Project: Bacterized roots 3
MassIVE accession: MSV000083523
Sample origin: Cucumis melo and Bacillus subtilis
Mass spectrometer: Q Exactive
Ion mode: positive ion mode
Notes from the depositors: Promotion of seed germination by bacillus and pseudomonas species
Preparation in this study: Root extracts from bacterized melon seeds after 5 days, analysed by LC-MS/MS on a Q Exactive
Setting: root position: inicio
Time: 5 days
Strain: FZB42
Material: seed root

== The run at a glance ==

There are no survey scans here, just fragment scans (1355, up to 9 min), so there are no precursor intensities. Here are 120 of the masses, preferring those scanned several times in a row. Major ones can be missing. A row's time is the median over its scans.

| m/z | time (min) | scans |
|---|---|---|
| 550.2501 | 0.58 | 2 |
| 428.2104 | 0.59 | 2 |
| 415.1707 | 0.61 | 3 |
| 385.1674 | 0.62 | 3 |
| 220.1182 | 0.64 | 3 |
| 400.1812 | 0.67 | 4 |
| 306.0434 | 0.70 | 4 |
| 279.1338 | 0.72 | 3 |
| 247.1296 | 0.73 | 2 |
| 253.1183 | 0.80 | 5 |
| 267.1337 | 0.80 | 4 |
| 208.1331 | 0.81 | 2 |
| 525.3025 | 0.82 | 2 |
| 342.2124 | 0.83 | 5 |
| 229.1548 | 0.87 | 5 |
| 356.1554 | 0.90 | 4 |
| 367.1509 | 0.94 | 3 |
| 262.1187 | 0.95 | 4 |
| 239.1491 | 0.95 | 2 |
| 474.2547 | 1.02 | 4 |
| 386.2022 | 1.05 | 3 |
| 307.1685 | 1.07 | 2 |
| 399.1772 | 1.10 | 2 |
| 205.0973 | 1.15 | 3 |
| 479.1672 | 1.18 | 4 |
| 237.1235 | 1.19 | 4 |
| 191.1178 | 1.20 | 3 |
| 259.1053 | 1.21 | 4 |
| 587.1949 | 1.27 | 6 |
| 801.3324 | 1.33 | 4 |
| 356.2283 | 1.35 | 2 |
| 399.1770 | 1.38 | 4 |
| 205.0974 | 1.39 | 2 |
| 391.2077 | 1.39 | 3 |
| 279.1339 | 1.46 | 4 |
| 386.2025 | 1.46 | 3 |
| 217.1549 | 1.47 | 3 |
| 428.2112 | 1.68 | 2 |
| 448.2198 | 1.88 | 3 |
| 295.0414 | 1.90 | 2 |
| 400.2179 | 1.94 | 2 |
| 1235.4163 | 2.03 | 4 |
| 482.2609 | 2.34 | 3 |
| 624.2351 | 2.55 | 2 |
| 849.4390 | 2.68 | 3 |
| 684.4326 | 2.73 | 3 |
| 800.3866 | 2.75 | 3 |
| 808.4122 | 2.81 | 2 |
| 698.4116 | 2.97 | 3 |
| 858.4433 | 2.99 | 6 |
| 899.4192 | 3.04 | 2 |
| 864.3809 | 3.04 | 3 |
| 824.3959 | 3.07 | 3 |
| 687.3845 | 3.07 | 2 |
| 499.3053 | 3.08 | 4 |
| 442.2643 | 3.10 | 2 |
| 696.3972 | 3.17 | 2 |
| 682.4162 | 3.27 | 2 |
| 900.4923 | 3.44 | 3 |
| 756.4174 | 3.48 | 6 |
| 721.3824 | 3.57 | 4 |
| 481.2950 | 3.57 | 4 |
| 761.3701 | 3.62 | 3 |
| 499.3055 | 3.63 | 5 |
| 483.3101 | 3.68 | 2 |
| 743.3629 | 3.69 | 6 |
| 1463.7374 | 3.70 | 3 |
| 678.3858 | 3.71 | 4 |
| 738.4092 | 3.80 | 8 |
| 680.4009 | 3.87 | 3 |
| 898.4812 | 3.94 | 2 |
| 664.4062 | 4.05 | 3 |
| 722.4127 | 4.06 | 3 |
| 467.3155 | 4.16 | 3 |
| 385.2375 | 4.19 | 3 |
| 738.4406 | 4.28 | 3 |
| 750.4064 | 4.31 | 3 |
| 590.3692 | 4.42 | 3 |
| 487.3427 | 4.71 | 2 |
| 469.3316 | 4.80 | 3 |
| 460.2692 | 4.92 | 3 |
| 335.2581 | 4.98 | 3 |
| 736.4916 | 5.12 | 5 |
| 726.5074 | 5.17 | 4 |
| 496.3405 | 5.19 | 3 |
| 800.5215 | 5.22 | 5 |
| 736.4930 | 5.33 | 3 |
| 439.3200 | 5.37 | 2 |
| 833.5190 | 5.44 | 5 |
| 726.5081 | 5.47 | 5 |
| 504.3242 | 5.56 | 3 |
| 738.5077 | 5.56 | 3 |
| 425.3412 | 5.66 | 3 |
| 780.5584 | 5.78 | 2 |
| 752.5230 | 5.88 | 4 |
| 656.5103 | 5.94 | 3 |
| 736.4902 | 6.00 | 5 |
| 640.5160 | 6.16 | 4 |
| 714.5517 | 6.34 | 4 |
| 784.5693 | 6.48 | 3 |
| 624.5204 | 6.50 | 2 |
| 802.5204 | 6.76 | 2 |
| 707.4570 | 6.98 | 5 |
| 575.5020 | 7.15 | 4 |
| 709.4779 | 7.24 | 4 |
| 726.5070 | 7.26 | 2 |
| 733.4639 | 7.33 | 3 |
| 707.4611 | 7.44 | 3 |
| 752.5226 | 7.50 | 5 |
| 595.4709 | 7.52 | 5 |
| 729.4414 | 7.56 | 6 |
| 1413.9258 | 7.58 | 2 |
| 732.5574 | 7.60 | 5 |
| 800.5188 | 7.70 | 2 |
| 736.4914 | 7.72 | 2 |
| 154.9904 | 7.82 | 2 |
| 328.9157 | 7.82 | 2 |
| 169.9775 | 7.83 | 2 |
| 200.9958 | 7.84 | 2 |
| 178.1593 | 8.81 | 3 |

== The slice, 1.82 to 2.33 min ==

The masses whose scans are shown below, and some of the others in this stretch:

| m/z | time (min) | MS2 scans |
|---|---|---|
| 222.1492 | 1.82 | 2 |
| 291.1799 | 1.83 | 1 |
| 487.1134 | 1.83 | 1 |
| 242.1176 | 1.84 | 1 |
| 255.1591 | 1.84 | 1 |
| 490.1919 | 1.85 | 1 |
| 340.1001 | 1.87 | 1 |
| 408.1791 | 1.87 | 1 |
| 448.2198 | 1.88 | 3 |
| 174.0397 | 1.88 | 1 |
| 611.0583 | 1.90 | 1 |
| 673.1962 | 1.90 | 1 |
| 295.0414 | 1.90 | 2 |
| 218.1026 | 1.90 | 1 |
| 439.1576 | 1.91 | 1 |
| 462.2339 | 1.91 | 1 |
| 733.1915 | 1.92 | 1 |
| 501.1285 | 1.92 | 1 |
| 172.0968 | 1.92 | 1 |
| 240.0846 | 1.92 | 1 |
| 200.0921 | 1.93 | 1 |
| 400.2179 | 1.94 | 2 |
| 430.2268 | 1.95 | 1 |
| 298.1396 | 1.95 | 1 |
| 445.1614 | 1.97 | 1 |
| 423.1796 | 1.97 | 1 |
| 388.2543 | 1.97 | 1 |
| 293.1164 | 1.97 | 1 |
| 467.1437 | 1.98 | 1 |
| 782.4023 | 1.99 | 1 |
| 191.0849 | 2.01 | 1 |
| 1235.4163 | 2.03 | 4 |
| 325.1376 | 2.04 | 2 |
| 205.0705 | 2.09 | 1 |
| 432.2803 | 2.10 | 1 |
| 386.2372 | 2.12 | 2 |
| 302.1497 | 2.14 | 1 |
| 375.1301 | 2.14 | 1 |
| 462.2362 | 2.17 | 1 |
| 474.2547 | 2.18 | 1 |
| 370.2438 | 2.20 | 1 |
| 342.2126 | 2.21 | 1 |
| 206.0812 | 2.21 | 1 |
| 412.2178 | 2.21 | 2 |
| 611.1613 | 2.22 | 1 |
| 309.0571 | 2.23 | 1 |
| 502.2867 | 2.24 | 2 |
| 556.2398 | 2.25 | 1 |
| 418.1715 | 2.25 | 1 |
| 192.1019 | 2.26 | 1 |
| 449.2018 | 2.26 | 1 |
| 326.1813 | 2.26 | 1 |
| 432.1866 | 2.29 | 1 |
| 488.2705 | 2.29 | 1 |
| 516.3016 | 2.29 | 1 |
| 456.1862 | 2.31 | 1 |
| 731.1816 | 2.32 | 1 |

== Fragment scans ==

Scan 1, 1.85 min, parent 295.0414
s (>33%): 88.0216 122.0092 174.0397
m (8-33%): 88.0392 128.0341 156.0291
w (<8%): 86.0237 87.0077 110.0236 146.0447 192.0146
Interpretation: Ion formula probably C9H15N2O5S2+. Another ion of the same compound would help confirm this. Estimated probability 0.72.
Peak assignments:
- m/z 156.0291 C6H6NO4+ loss of C3H9NOS2
- m/z 128.0341 C5H6NO3+ loss of C4H9NO2S2
- m/z 88.0392 C3H6NO2+
- m/z 88.0216 C3H6NS+

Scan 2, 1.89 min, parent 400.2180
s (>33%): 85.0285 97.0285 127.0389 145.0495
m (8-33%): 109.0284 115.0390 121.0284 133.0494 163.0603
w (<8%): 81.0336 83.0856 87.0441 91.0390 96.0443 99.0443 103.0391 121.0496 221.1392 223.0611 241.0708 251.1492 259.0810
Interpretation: Likely formula C16H30O10 ([M+NH4]+, ion C16H34NO10+). Estimated probability 1.00. Likely class: Fatty Acyls.
Candidates for C16H30O10 [M+NH4]+, with the chance of each:
- CC(C)CCOC1OC(COC2OCC(O)C(O)C2O)C(O)C(O)C1O: 13%
- CCCCCOC1OC(COC2OCC(O)C(O)C2O)C(O)C(O)C1O (in silico): 7%
- not listed: 80%
Peak assignments:
- m/z 163.0603 C6H11O5+
- m/z 145.0495 C6H9O4+
- m/z 133.0494 C5H9O4+
- m/z 127.0389 C6H7O3+
- m/z 121.0284 C7H5O2+
- m/z 115.0390 C5H7O3+
- m/z 109.0284 C6H5O2+
- m/z 103.0391 C4H7O3+
- m/z 99.0443 C5H7O2+
- m/z 97.0285 C5H5O2+
- m/z 91.0390 C3H7O3+
- m/z 85.0285 C4H5O2+

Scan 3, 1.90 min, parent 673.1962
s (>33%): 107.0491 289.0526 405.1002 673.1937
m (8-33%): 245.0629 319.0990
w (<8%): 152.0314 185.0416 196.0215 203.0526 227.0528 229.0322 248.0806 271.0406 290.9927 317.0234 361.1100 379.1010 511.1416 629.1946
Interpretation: Likely formula C27H38O18 ([M+Na]+, ion C27H38NaO18+). Estimated probability 0.93.
Peak assignments:
- m/z 673.1937 precursor
- m/z 405.1002 C14H22NaO12+
- m/z 361.1100 C13H22NaO10+
- m/z 319.0990 C11H20NaO9+
- m/z 289.0526 C9H14NaO9+
- m/z 245.0629 C8H14NaO7+
- m/z 203.0526 C6H12NaO6+
- m/z 107.0491 C7H7O+

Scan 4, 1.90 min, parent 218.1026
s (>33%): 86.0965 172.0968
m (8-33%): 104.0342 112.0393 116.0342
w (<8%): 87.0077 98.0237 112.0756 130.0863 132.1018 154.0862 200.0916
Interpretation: Likely formula C9H15NO5 ([M+H]+, ion C9H16NO5+). Estimated probability 1.00.
Candidates for C9H15NO5 [M+H]+, with the chance of each:
- 2-[(2-carboxyacetyl)amino]-4-methylpentanoic acid, CC(C)CC(NC(=O)CC(=O)O)C(=O)O (in silico): 20%
- not listed: 80%
Peak assignments:
- m/z 172.0968 C8H14NO3+ loss of CH2O2
- m/z 154.0862 C8H12NO2+ loss of CH2O2 + H2O
- m/z 116.0342 C4H6NO3+ loss of C5H10O2
- m/z 112.0393 C5H6NO2+ loss of C4H10O3
- m/z 104.0342 C3H6NO3+ loss of C6H10O2
- m/z 86.0965 C5H12N+ loss of C4H4O5

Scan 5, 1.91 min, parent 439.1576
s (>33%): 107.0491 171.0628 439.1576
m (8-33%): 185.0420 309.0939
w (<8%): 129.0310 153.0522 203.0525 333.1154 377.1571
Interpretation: Ion formula C19H28NaO10+; adduct and structure open. Estimated probability 1.00. Likely class: Organooxygen compounds.
Peak assignments:
- m/z 439.1576 precursor
- m/z 333.1154 C12H22NaO9+ loss of C7H6O
- m/z 309.0939 C13H18NaO7+ loss of C6H10O3
- m/z 185.0420 C6H10NaO5+
- m/z 171.0628 C6H12NaO4+
- m/z 129.0310 C7H6NaO+
- m/z 107.0491 C7H7O+

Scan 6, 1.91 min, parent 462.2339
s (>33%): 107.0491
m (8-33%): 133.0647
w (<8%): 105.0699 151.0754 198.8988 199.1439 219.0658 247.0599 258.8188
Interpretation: Ranked ion formulas (unconfirmed): C21H36NO10+, score 0.90. The first would be C21H32O10 as [M+NH4]+. If C21H36NO10+: peaks explained: 133.0647 C9H9O+, 107.0491 C7H7O+.

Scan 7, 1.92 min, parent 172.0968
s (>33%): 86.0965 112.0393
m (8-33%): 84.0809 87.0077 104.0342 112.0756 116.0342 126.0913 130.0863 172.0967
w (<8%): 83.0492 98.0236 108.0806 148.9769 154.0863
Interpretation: Ion formula C8H14NO3+; adduct and structure open. May be an in-source fragment. Estimated probability 1.00.
Peak assignments:
- m/z 172.0967 precursor
- m/z 130.0863 C6H12NO2+ loss of C2H2O
- m/z 126.0913 C7H12NO+ loss of CH2O2
- m/z 116.0342 C4H6NO3+ loss of C4H8
- m/z 112.0756 C6H10NO+ loss of C2H4O2
- m/z 112.0393 C5H6NO2+ loss of C3H8O
- m/z 104.0342 C3H6NO3+ loss of C5H8
- m/z 98.0236 C4H4NO2+ loss of C4H10O
- m/z 87.0077 C3H3O3+ loss of C5H11N
- m/z 86.0965 C5H12N+ loss of C3H2O3
- m/z 84.0809 C5H10N+ loss of C3H4O3

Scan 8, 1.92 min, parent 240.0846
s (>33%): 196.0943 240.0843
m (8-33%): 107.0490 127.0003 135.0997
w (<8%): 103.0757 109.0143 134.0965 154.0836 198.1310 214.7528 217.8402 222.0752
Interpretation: Comes out with scan 4, and together they fit one molecule, C9H15NO5, as [M+H]+ there and [M+Na]+ here. So this ion is probably C9H15NNaO5+.
Candidates for C9H15NO5 [M+Na]+, with the chance of each:
- 2-[(2-carboxyacetyl)amino]-3-methylpentanoic acid, CCC(C)C(NC(=O)CC(=O)O)C(=O)O (in silico): 9%
- 2-[(2-carboxyacetyl)amino]-4-methylpentanoic acid, CC(C)CC(NC(=O)CC(=O)O)C(=O)O (in silico): 7%
- not listed: 84%
Peak assignments:
- m/z 240.0843 precursor
- m/z 196.0943 C8H15NNaO3+ loss of CO2
- m/z 154.0836 C6H13NNaO2+ loss of C3H2O3
- m/z 127.0003 C3H4NaO4+ loss of C6H11NO
- m/z 107.0490 C7H7O+
- m/z 103.0757 C5H11O2+ loss of C4H4NNaO3

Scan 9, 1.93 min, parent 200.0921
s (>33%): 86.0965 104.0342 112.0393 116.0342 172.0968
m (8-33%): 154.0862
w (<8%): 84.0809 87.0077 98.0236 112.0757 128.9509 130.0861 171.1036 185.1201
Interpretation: Elutes with scan 4, and the two masses fit one molecule, C9H15NO5, as [M+H]+ there and [M+H-H2O]+ here. The ion is then C9H14NO4+.
Peak assignments:
- m/z 172.0968 C8H14NO3+ loss of CO
- m/z 154.0862 C8H12NO2+ loss of CH2O2
- m/z 116.0342 C4H6NO3+ loss of C5H8O
- m/z 112.0757 C6H10NO+ loss of C3H4O3
- m/z 112.0393 C5H6NO2+ loss of C4H8O2
- m/z 104.0342 C3H6NO3+ loss of C6H8O
- m/z 87.0077 C3H3O3+ loss of C6H11NO
- m/z 86.0965 C5H12N+ loss of C4H2O4

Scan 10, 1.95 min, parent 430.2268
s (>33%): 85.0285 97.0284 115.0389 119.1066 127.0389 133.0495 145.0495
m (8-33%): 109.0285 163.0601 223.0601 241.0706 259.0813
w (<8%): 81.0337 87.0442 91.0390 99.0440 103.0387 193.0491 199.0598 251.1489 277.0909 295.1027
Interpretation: Level 3: related to the [M+NH4]+ ion of 3-Hexenylvicianoside, CCC=CCCOC1OC(COC2OCC(O)C(O)C2O)C(O)C(O)C1O, with +H2O (+18.0106 Da). 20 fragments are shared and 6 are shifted. Ion formula C17H36NO11+. Treat the relationship as a lead only.
Peak assignments:
- m/z 251.1489 C11H23O6+ loss of C6H13NO5
- m/z 223.0601 C11H11O5+
- m/z 199.0598 C9H11O5+
- m/z 193.0491 C10H9O4+
- m/z 163.0601 C6H11O5+
- m/z 145.0495 C6H9O4+
- m/z 133.0495 C5H9O4+
- m/z 127.0389 C6H7O3+
- m/z 119.1066 C6H15O2+
- m/z 115.0389 C5H7O3+
- m/z 109.0285 C6H5O2+
- m/z 103.0387 C4H7O3+
- m/z 99.0440 C5H7O2+
- m/z 97.0284 C5H5O2+
- m/z 91.0390 C3H7O3+
- m/z 87.0442 C4H7O2+
- m/z 85.0285 C4H5O2+

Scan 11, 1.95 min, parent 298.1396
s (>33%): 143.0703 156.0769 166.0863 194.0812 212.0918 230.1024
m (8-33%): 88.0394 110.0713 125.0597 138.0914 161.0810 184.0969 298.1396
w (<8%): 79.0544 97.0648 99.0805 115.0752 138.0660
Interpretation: Ion C13H20N3O5+; neutral C13H19N3O5, RDBE 6; structure open.
Peak assignments:
- m/z 298.1396 precursor
- m/z 230.1024 C10H16NO5+ loss of C3H4N2
- m/z 212.0918 C10H14NO4+ loss of C3H6N2O
- m/z 194.0812 C10H12NO3+ loss of C3H8N2O2
- m/z 184.0969 C9H14NO3+ loss of C4H6N2O2
- m/z 166.0863 C9H12NO2+ loss of C4H8N2O3
- m/z 161.0810 C7H13O4+ loss of C6H7N3O
- m/z 156.0769 C6H10N3O2+ loss of C7H10O3
- m/z 143.0703 C7H11O3+ loss of C6H9N3O2
- m/z 138.0914 C8H12NO+ loss of C5H8N2O4
- m/z 125.0597 C7H9O2+ loss of C6H11N3O3
- m/z 110.0713 C5H8N3+ loss of C8H12O5
- m/z 97.0648 C6H9O+
- m/z 88.0394 C3H6NO2+

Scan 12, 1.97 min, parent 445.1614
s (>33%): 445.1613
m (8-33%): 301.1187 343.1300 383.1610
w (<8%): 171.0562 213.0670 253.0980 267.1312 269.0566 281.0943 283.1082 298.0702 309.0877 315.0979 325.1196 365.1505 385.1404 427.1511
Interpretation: Likely formula C17H30N2O8S ([M+Na]+, ion C17H30N2NaO8S+). Another ion of the same compound would help confirm this. Estimated probability 0.92.
Peak assignments:
- m/z 445.1613 precursor
- m/z 427.1511 C17H28N2NaO7S+ loss of H2O
- m/z 385.1404 C15H26N2NaO6S+ loss of C2H4O2
- m/z 383.1610 C16H28N2NaO5S+ loss of CH2O3
- m/z 365.1505 C16H26N2NaO4S+ loss of CH4O4
- m/z 343.1300 C13H24N2NaO5S+ loss of C4H6O3
- m/z 315.0979 C11H20N2NaO5S+ loss of C6H10O3
- m/z 309.0877 C12H18N2NaO4S+ loss of C5H12O4
- m/z 283.1082 C11H20N2NaO3S+ loss of C6H10O5
- m/z 267.1312 C11H20N2NaO4+ loss of C6H10O4S
- m/z 253.0980 C10H18N2NaO2S+ loss of C7H12O6

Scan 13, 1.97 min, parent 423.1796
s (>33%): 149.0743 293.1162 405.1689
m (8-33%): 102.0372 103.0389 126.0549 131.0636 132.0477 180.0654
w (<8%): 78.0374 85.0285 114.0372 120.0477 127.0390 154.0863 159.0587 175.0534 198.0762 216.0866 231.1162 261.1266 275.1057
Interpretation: Comes out with scan 12, and together they fit one molecule, C17H30N2O8S, as [M+Na]+ there and [M+H]+ here. So this ion is probably C17H31N2O8S+.
Candidates for C17H30N2O8S [M+H]+, with the chance of each:
- CC(C)(CO)C(O)C(=O)NCCC(=O)NCCSC(=O)CC(O)CCC(=O)O: 11%
- CC(O)(CC(=O)O)CC(=O)SCCNC(=O)CCNC(=O)C(O)C(C)(C)CO (in silico): 5%
- not listed: 84%
Peak assignments:
- m/z 405.1689 C17H29N2O7S+ loss of H2O
- m/z 293.1162 C11H21N2O5S+ loss of C6H10O3
- m/z 275.1057 C11H19N2O4S+ loss of C6H12O4
- m/z 261.1266 C11H21N2O3S+ loss of C6H10O5
- m/z 231.1162 C10H19N2O2S+ loss of C7H12O6
- m/z 198.0762 C9H12NO4+
- m/z 180.0654 C9H10NO3+
- m/z 154.0863 C8H12NO2+
- m/z 149.0743 C5H13N2OS+
- m/z 132.0477 C5H10NOS+
- m/z 131.0636 C5H11N2S+
- m/z 127.0390 C6H7O3+
- m/z 126.0549 C6H8NO2+
- m/z 120.0477 C4H10NOS+
- m/z 114.0372 C5H8NS+
- m/z 103.0389 C4H7O3+
- m/z 102.0372 C4H8NS+
- m/z 85.0285 C4H5O2+
- m/z 78.0374 C2H8NS+

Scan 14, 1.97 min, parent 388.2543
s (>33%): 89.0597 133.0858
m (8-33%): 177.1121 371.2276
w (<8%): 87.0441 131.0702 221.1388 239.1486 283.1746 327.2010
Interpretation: [M+NH4]+ of C16H34O9: Octaethylene glycol, OCCOCCOCCOCCOCCOCCOCCOCCO. Estimated probability 0.91. Likely class: Organooxygen compounds.
Candidates for C16H34O9 [M+NH4]+, with the chance of each:
- Octaethylene glycol, OCCOCCOCCOCCOCCOCCOCCOCCO: 91%
- not listed: 9%
Peak assignments:
- m/z 371.2276 C16H35O9+ loss of NH3
- m/z 177.1121 C8H17O4+
- m/z 133.0858 C6H13O3+
- m/z 89.0597 C4H9O2+

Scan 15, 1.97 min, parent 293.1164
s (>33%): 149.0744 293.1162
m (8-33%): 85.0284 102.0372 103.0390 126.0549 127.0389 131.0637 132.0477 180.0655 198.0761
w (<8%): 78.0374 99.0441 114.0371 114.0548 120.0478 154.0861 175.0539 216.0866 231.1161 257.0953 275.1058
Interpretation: Ion formula C11H21N2O5S+; adduct and structure open. Estimated probability 0.91.
Peak assignments:
- m/z 293.1162 precursor
- m/z 275.1058 C11H19N2O4S+ loss of H2O
- m/z 231.1161 C10H19N2O2S+ loss of CH2O3
- m/z 216.0866 C9H14NO5+ loss of C2H7NS
- m/z 198.0761 C9H12NO4+
- m/z 180.0655 C9H10NO3+
- m/z 175.0539 C6H11N2O2S+ loss of C5H10O3
- m/z 154.0861 C8H12NO2+ loss of C3H9NO3S
- m/z 149.0744 C5H13N2OS+ loss of C6H8O4
- m/z 132.0477 C5H10NOS+ loss of C6H11NO4
- m/z 131.0637 C5H11N2S+ loss of C6H10O5
- m/z 127.0389 C6H7O3+ loss of C5H14N2O2S
- m/z 126.0549 C6H8NO2+ loss of C5H13NO3S
- m/z 120.0478 C4H10NOS+ loss of C7H11NO4
- m/z 103.0390 C4H7O3+ loss of C7H14N2O2S
- m/z 102.0372 C4H8NS+ loss of C7H13NO5
- m/z 99.0441 C5H7O2+ loss of C6H14N2O3S
- m/z 85.0284 C4H5O2+
- m/z 78.0374 C2H8NS+

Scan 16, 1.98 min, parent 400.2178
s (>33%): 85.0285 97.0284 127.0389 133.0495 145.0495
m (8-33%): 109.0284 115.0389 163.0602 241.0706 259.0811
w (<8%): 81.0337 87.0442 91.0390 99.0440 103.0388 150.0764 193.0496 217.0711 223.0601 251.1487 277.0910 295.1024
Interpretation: Likely formula C16H30O10 ([M+NH4]+, ion C16H34NO10+). Estimated probability 1.00. Likely class: Fatty Acyls.
Candidates for C16H30O10 [M+NH4]+, with the chance of each:
- CC(C)CCOC1OC(COC2OCC(O)C(O)C2O)C(O)C(O)C1O: 13%
- CCCCCOC1OC(COC2OCC(O)C(O)C2O)C(O)C(O)C1O (in silico): 7%
- not listed: 80%
Peak assignments:
- m/z 251.1487 C11H23O6+ loss of C5H11NO4
- m/z 163.0602 C6H11O5+
- m/z 145.0495 C6H9O4+
- m/z 133.0495 C5H9O4+
- m/z 127.0389 C6H7O3+
- m/z 115.0389 C5H7O3+
- m/z 109.0284 C6H5O2+
- m/z 99.0440 C5H7O2+
- m/z 97.0284 C5H5O2+
- m/z 91.0390 C3H7O3+
- m/z 87.0442 C4H7O2+
- m/z 85.0285 C4H5O2+
- m/z 81.0337 C5H5O+

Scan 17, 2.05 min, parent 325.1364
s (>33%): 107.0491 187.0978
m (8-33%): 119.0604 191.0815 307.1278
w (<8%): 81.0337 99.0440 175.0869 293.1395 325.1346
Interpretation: Fragments with one fitting formula: 119.0604 C7H7N2+, 107.0491 C7H7O+.

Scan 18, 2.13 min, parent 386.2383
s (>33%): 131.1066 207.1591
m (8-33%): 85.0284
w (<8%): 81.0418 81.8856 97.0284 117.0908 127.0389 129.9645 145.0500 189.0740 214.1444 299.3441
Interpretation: Likely formula C16H32O9 ([M+NH4]+, ion C16H36NO9+). Estimated probability 0.99.
Peak assignments:
- m/z 207.1591 C10H23O4+ loss of C6H13NO5
- m/z 131.1066 C7H15O2+
- m/z 85.0284 C4H5O2+

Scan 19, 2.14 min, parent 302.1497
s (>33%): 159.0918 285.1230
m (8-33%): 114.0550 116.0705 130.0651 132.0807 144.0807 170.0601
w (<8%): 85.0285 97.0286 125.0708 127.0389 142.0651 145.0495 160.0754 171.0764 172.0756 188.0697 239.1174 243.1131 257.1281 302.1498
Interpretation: [M+H]+ of C16H19N3O3. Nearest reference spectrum trp-pro, C(=O)(C(N)Cc1c[nH]c2ccccc12)N1CCCC1C(=O)O; the fit is partial, so an isomer is as likely.
Peak assignments:
- m/z 302.1498 precursor
- m/z 285.1230 C16H17N2O3+ loss of NH3
- m/z 257.1281 C15H17N2O2+ loss of CH3NO
- m/z 170.0601 C11H8NO+ loss of C5H12N2O2
- m/z 159.0918 C10H11N2+ loss of C6H9NO3
- m/z 144.0807 C10H10N+ loss of C6H10N2O3
- m/z 132.0807 C9H10N+ loss of C7H10N2O3

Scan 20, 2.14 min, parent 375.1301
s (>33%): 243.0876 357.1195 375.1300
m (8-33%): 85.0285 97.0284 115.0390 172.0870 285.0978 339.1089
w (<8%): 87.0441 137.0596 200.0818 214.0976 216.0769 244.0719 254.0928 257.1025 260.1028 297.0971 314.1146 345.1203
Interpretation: Likely formula C17H18N4O6 ([M+H]+, ion C17H19N4O6+). Estimated probability 0.99. Likely class: Pteridines and derivatives.
Peak assignments:
- m/z 375.1300 precursor
- m/z 357.1195 C17H17N4O5+ loss of H2O
- m/z 339.1089 C17H15N4O4+ loss of 2 H2O
- m/z 285.0978 C14H13N4O3+ loss of C3H6O3
- m/z 260.1028 C13H14N3O3+ loss of C4H5NO3
- m/z 243.0876 C12H11N4O2+ loss of C5H8O4
- m/z 216.0769 C11H10N3O2+ loss of C6H9NO4
- m/z 172.0870 C10H10N3+
- m/z 137.0596 C8H9O2+
- m/z 115.0390 C5H7O3+
- m/z 97.0284 C5H5O2+
- m/z 85.0285 C4H5O2+

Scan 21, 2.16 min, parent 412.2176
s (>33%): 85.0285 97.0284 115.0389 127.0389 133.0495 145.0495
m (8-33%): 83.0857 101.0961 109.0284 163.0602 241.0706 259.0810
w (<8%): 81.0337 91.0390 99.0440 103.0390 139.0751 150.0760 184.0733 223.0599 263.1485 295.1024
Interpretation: Neutral formula C17H30O10 ([M+NH4]+); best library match 3-Hexenylvicianoside, SMILES CCC=CCCOC1OC(COC2OCC(O)C(O)C2O)C(O)C(O)C1O. Regioisomers cannot be ruled out by MS2.
Peak assignments:
- m/z 295.1024 C11H19O9+ loss of C6H15NO
- m/z 263.1485 C12H23O6+ loss of C5H11NO4
- m/z 223.0599 C11H11O5+
- m/z 163.0602 C6H11O5+
- m/z 150.0760 C5H12NO4+
- m/z 145.0495 C6H9O4+
- m/z 139.0751 C8H11O2+
- m/z 133.0495 C5H9O4+
- m/z 127.0389 C6H7O3+
- m/z 115.0389 C5H7O3+
- m/z 109.0284 C6H5O2+
- m/z 103.0390 C4H7O3+
- m/z 101.0961 C6H13O+
- m/z 99.0440 C5H7O2+
- m/z 97.0284 C5H5O2+
- m/z 91.0390 C3H7O3+
- m/z 85.0285 C4H5O2+
- m/z 83.0857 C6H11+

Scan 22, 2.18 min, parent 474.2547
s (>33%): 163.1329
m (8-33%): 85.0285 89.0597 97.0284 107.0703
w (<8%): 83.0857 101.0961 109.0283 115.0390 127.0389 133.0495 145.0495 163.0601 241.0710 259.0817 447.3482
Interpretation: Likely formula C19H36O12 ([M+NH4]+, ion C19H40NO12+). Estimated probability 1.00. Likely class: Organooxygen compounds.
Peak assignments:
- m/z 163.1329 C8H19O3+
- m/z 145.0495 C6H9O4+
- m/z 133.0495 C5H9O4+
- m/z 127.0389 C6H7O3+
- m/z 115.0390 C5H7O3+
- m/z 107.0703 C4H11O3+
- m/z 101.0961 C6H13O+
- m/z 97.0284 C5H5O2+
- m/z 89.0597 C4H9O2+
- m/z 85.0285 C4H5O2+

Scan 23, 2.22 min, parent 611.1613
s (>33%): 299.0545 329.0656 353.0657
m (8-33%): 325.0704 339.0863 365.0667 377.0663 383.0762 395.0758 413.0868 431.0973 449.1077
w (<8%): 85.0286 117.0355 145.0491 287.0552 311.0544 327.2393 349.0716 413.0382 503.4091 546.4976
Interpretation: Ion formula C27H31O16+; adduct and structure open. Estimated probability 1.00. Likely class: Flavonoids.
Peak assignments:
- m/z 449.1077 C21H21O11+ loss of C6H10O5
- m/z 431.0973 C21H19O10+ loss of C6H12O6
- m/z 413.0868 C21H17O9+ loss of C6H14O7
- m/z 383.0762 C20H15O8+
- m/z 353.0657 C19H13O7+
- m/z 339.0863 C19H15O6+
- m/z 329.0656 C17H13O7+
- m/z 325.0704 C18H13O6+
- m/z 311.0544 C17H11O6+
- m/z 299.0545 C16H11O6+
- m/z 287.0552 C15H11O6+

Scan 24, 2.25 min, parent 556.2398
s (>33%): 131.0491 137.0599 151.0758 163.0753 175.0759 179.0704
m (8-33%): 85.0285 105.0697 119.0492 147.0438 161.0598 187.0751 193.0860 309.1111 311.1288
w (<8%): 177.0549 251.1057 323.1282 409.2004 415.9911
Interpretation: [M+NH4]+ of C26H34O12; a weak lead is COc1cc(C(OC2OC(CO)C(O)C(O)C2O)C(CO)Oc2ccc(C=CCO)cc2OC)ccc1O or something close to it. Estimated probability 0.53.
Peak assignments:
- m/z 409.2004 C25H29O5+
- m/z 251.1057 C17H15O2+
- m/z 193.0860 C11H13O3+
- m/z 187.0751 C12H11O2+
- m/z 179.0704 C10H11O3+
- m/z 177.0549 C10H9O3+
- m/z 175.0759 C11H11O2+
- m/z 163.0753 C10H11O2+
- m/z 161.0598 C10H9O2+
- m/z 151.0758 C9H11O2+
- m/z 147.0438 C9H7O2+
- m/z 137.0599 C8H9O2+
- m/z 131.0491 C9H7O+
- m/z 119.0492 C8H7O+
- m/z 105.0697 C8H9+
- m/z 85.0285 C4H5O2+

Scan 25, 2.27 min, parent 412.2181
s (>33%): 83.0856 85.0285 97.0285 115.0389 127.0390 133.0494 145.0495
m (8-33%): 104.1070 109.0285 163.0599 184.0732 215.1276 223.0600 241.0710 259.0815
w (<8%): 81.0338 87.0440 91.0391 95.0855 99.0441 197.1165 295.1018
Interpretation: [M+NH4]+ of C17H30O10; probably 3-Hexenylvicianoside, CCC=CCCOC1OC(COC2OCC(O)C(O)C2O)C(O)C(O)C1O or a near isomer. Estimated probability 0.75. Likely class: Fatty Acyls.
Candidates for C17H30O10 [M+NH4]+, with the chance of each:
- 3-Hexenylvicianoside, CCC=CCCOC1OC(COC2OCC(O)C(O)C2O)C(O)C(O)C1O: 40%
- CCC=CCCOC1OC(COC2OC(CO)C(O)C2O)C(O)C(O)C1O: 9%
- CCC=CCCOC1OC(COC2OCC(O)(CO)C2O)C(O)C(O)C1O: 4%
- not listed: 47%
Peak assignments:
- m/z 295.1018 C11H19O9+ loss of C6H15NO
- m/z 223.0600 C11H11O5+
- m/z 215.1276 C11H19O4+ loss of C6H15NO6
- m/z 163.0599 C6H11O5+
- m/z 145.0495 C6H9O4+
- m/z 133.0494 C5H9O4+
- m/z 127.0390 C6H7O3+
- m/z 115.0389 C5H7O3+
- m/z 109.0285 C6H5O2+
- m/z 99.0441 C5H7O2+
- m/z 97.0285 C5H5O2+
- m/z 91.0391 C3H7O3+
- m/z 85.0285 C4H5O2+
- m/z 83.0856 C6H11+

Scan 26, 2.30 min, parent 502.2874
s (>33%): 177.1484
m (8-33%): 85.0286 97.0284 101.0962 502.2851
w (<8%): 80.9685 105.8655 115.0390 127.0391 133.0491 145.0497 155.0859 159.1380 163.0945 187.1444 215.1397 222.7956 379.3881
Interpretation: Likely formula C21H40O12 ([M+NH4]+, ion C21H44NO12+). Estimated probability 0.91.
Peak assignments:
- m/z 502.2851 precursor
- m/z 177.1484 C9H21O3+
- m/z 159.1380 C9H19O2+
- m/z 155.0859 C12H11+
- m/z 145.0497 C6H9O4+
- m/z 133.0491 C5H9O4+
- m/z 127.0391 C6H7O3+
- m/z 115.0390 C5H7O3+
- m/z 101.0962 C6H13O+
- m/z 97.0284 C5H5O2+
- m/z 85.0286 C4H5O2+

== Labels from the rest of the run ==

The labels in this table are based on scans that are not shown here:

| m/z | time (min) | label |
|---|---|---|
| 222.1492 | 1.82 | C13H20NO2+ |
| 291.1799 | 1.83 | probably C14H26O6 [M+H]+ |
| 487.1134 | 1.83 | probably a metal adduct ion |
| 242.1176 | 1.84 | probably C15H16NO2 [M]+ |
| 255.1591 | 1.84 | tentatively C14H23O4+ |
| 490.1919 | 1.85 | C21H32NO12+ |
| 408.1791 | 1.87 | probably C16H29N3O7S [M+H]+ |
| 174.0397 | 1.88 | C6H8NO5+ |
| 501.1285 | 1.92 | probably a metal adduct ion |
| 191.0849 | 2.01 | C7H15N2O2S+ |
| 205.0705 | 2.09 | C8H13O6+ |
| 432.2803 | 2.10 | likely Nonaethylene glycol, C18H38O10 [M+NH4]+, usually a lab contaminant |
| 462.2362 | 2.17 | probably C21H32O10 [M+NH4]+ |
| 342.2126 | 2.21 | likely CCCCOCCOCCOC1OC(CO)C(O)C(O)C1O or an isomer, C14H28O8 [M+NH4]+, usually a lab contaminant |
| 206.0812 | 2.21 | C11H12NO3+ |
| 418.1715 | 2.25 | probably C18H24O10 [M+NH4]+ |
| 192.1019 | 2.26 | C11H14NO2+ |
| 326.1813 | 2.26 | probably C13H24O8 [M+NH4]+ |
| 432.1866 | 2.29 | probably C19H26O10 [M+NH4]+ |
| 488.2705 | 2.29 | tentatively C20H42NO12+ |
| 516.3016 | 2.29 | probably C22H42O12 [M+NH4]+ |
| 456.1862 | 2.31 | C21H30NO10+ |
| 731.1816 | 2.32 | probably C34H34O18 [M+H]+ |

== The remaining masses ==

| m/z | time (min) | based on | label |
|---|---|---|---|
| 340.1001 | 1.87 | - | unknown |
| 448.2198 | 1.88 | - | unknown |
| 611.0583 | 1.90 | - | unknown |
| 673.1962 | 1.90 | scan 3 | probably C27H38O18 [M+Na]+ |
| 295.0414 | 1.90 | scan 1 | tentatively C9H15N2O5S2+ |
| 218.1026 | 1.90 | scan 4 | probably C9H15NO5 [M+H]+ |
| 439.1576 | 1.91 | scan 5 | C19H28NaO10+ |
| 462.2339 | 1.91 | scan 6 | unknown |
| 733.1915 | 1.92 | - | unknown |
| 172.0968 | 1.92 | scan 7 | C8H14NO3+ |
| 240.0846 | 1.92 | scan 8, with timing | probably [M+Na]+ of the molecule that gives 218.1026 (C9H15NO5) |
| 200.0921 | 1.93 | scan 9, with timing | probably [M+H-H2O]+ of the molecule that gives 218.1026 (C9H15NO5) |
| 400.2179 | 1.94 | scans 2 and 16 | probably C16H30O10 [M+NH4]+ |
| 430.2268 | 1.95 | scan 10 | C17H36NO11+ |
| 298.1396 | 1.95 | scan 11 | C13H20N3O5+ |
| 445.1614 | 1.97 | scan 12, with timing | probably [M+Na]+ of the molecule that gives 423.1796 (C17H30N2O8S) |
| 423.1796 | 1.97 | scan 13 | probably C17H30N2O8S [M+H]+ |
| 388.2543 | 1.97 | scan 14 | Octaethylene glycol, C16H34O9 [M+NH4]+, usually a lab contaminant |
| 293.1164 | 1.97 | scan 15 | C11H21N2O5S+ |
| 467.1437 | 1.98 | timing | probably [M+2Na-H]+ of the molecule that gives 423.1796 (C17H30N2O8S) |
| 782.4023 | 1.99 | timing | probably [2M+NH4]+ of the molecule that gives 400.2179 (C16H30O10) |
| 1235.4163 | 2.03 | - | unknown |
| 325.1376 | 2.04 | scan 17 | unknown |
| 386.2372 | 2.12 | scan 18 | probably C16H32O9 [M+NH4]+ |
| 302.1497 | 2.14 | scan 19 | tentatively trp-pro or an isomer, C16H19N3O3 [M+H]+ |
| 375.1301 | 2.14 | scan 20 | probably C17H18N4O6 [M+H]+ |
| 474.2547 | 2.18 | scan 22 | probably C19H36O12 [M+NH4]+ |
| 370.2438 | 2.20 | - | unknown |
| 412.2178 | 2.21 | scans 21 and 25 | putatively 3-Hexenylvicianoside or an isomer, C17H30O10 [M+NH4]+ |
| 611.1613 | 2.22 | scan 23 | C27H31O16+ |
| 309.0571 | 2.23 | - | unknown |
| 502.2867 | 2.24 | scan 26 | probably C21H40O12 [M+NH4]+ |
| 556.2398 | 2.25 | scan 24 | tentatively COc1cc(C(OC2OC(CO)C(O)C(O)C2O)C(CO)Oc2ccc(C=CCO)cc2OC)ccc1O or an isomer, C26H34O12 [M+NH4]+ |
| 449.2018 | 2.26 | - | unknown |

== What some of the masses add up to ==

- At 1.90 min, 3 masses probably come from one molecule, C9H15NO5: 218.1026 [M+H]+, 240.0846 [M+Na]+ and 200.0921 [M+H-H2O]+.
- At 1.94 min, 2 masses probably come from one molecule, C16H30O10: 400.2179 [M+NH4]+ and 782.4023 [2M+NH4]+.
- At 1.97 min, 3 masses probably come from one molecule, C17H30N2O8S: 423.1796 [M+H]+, 445.1614 [M+Na]+ and 467.1437 [M+2Na-H]+.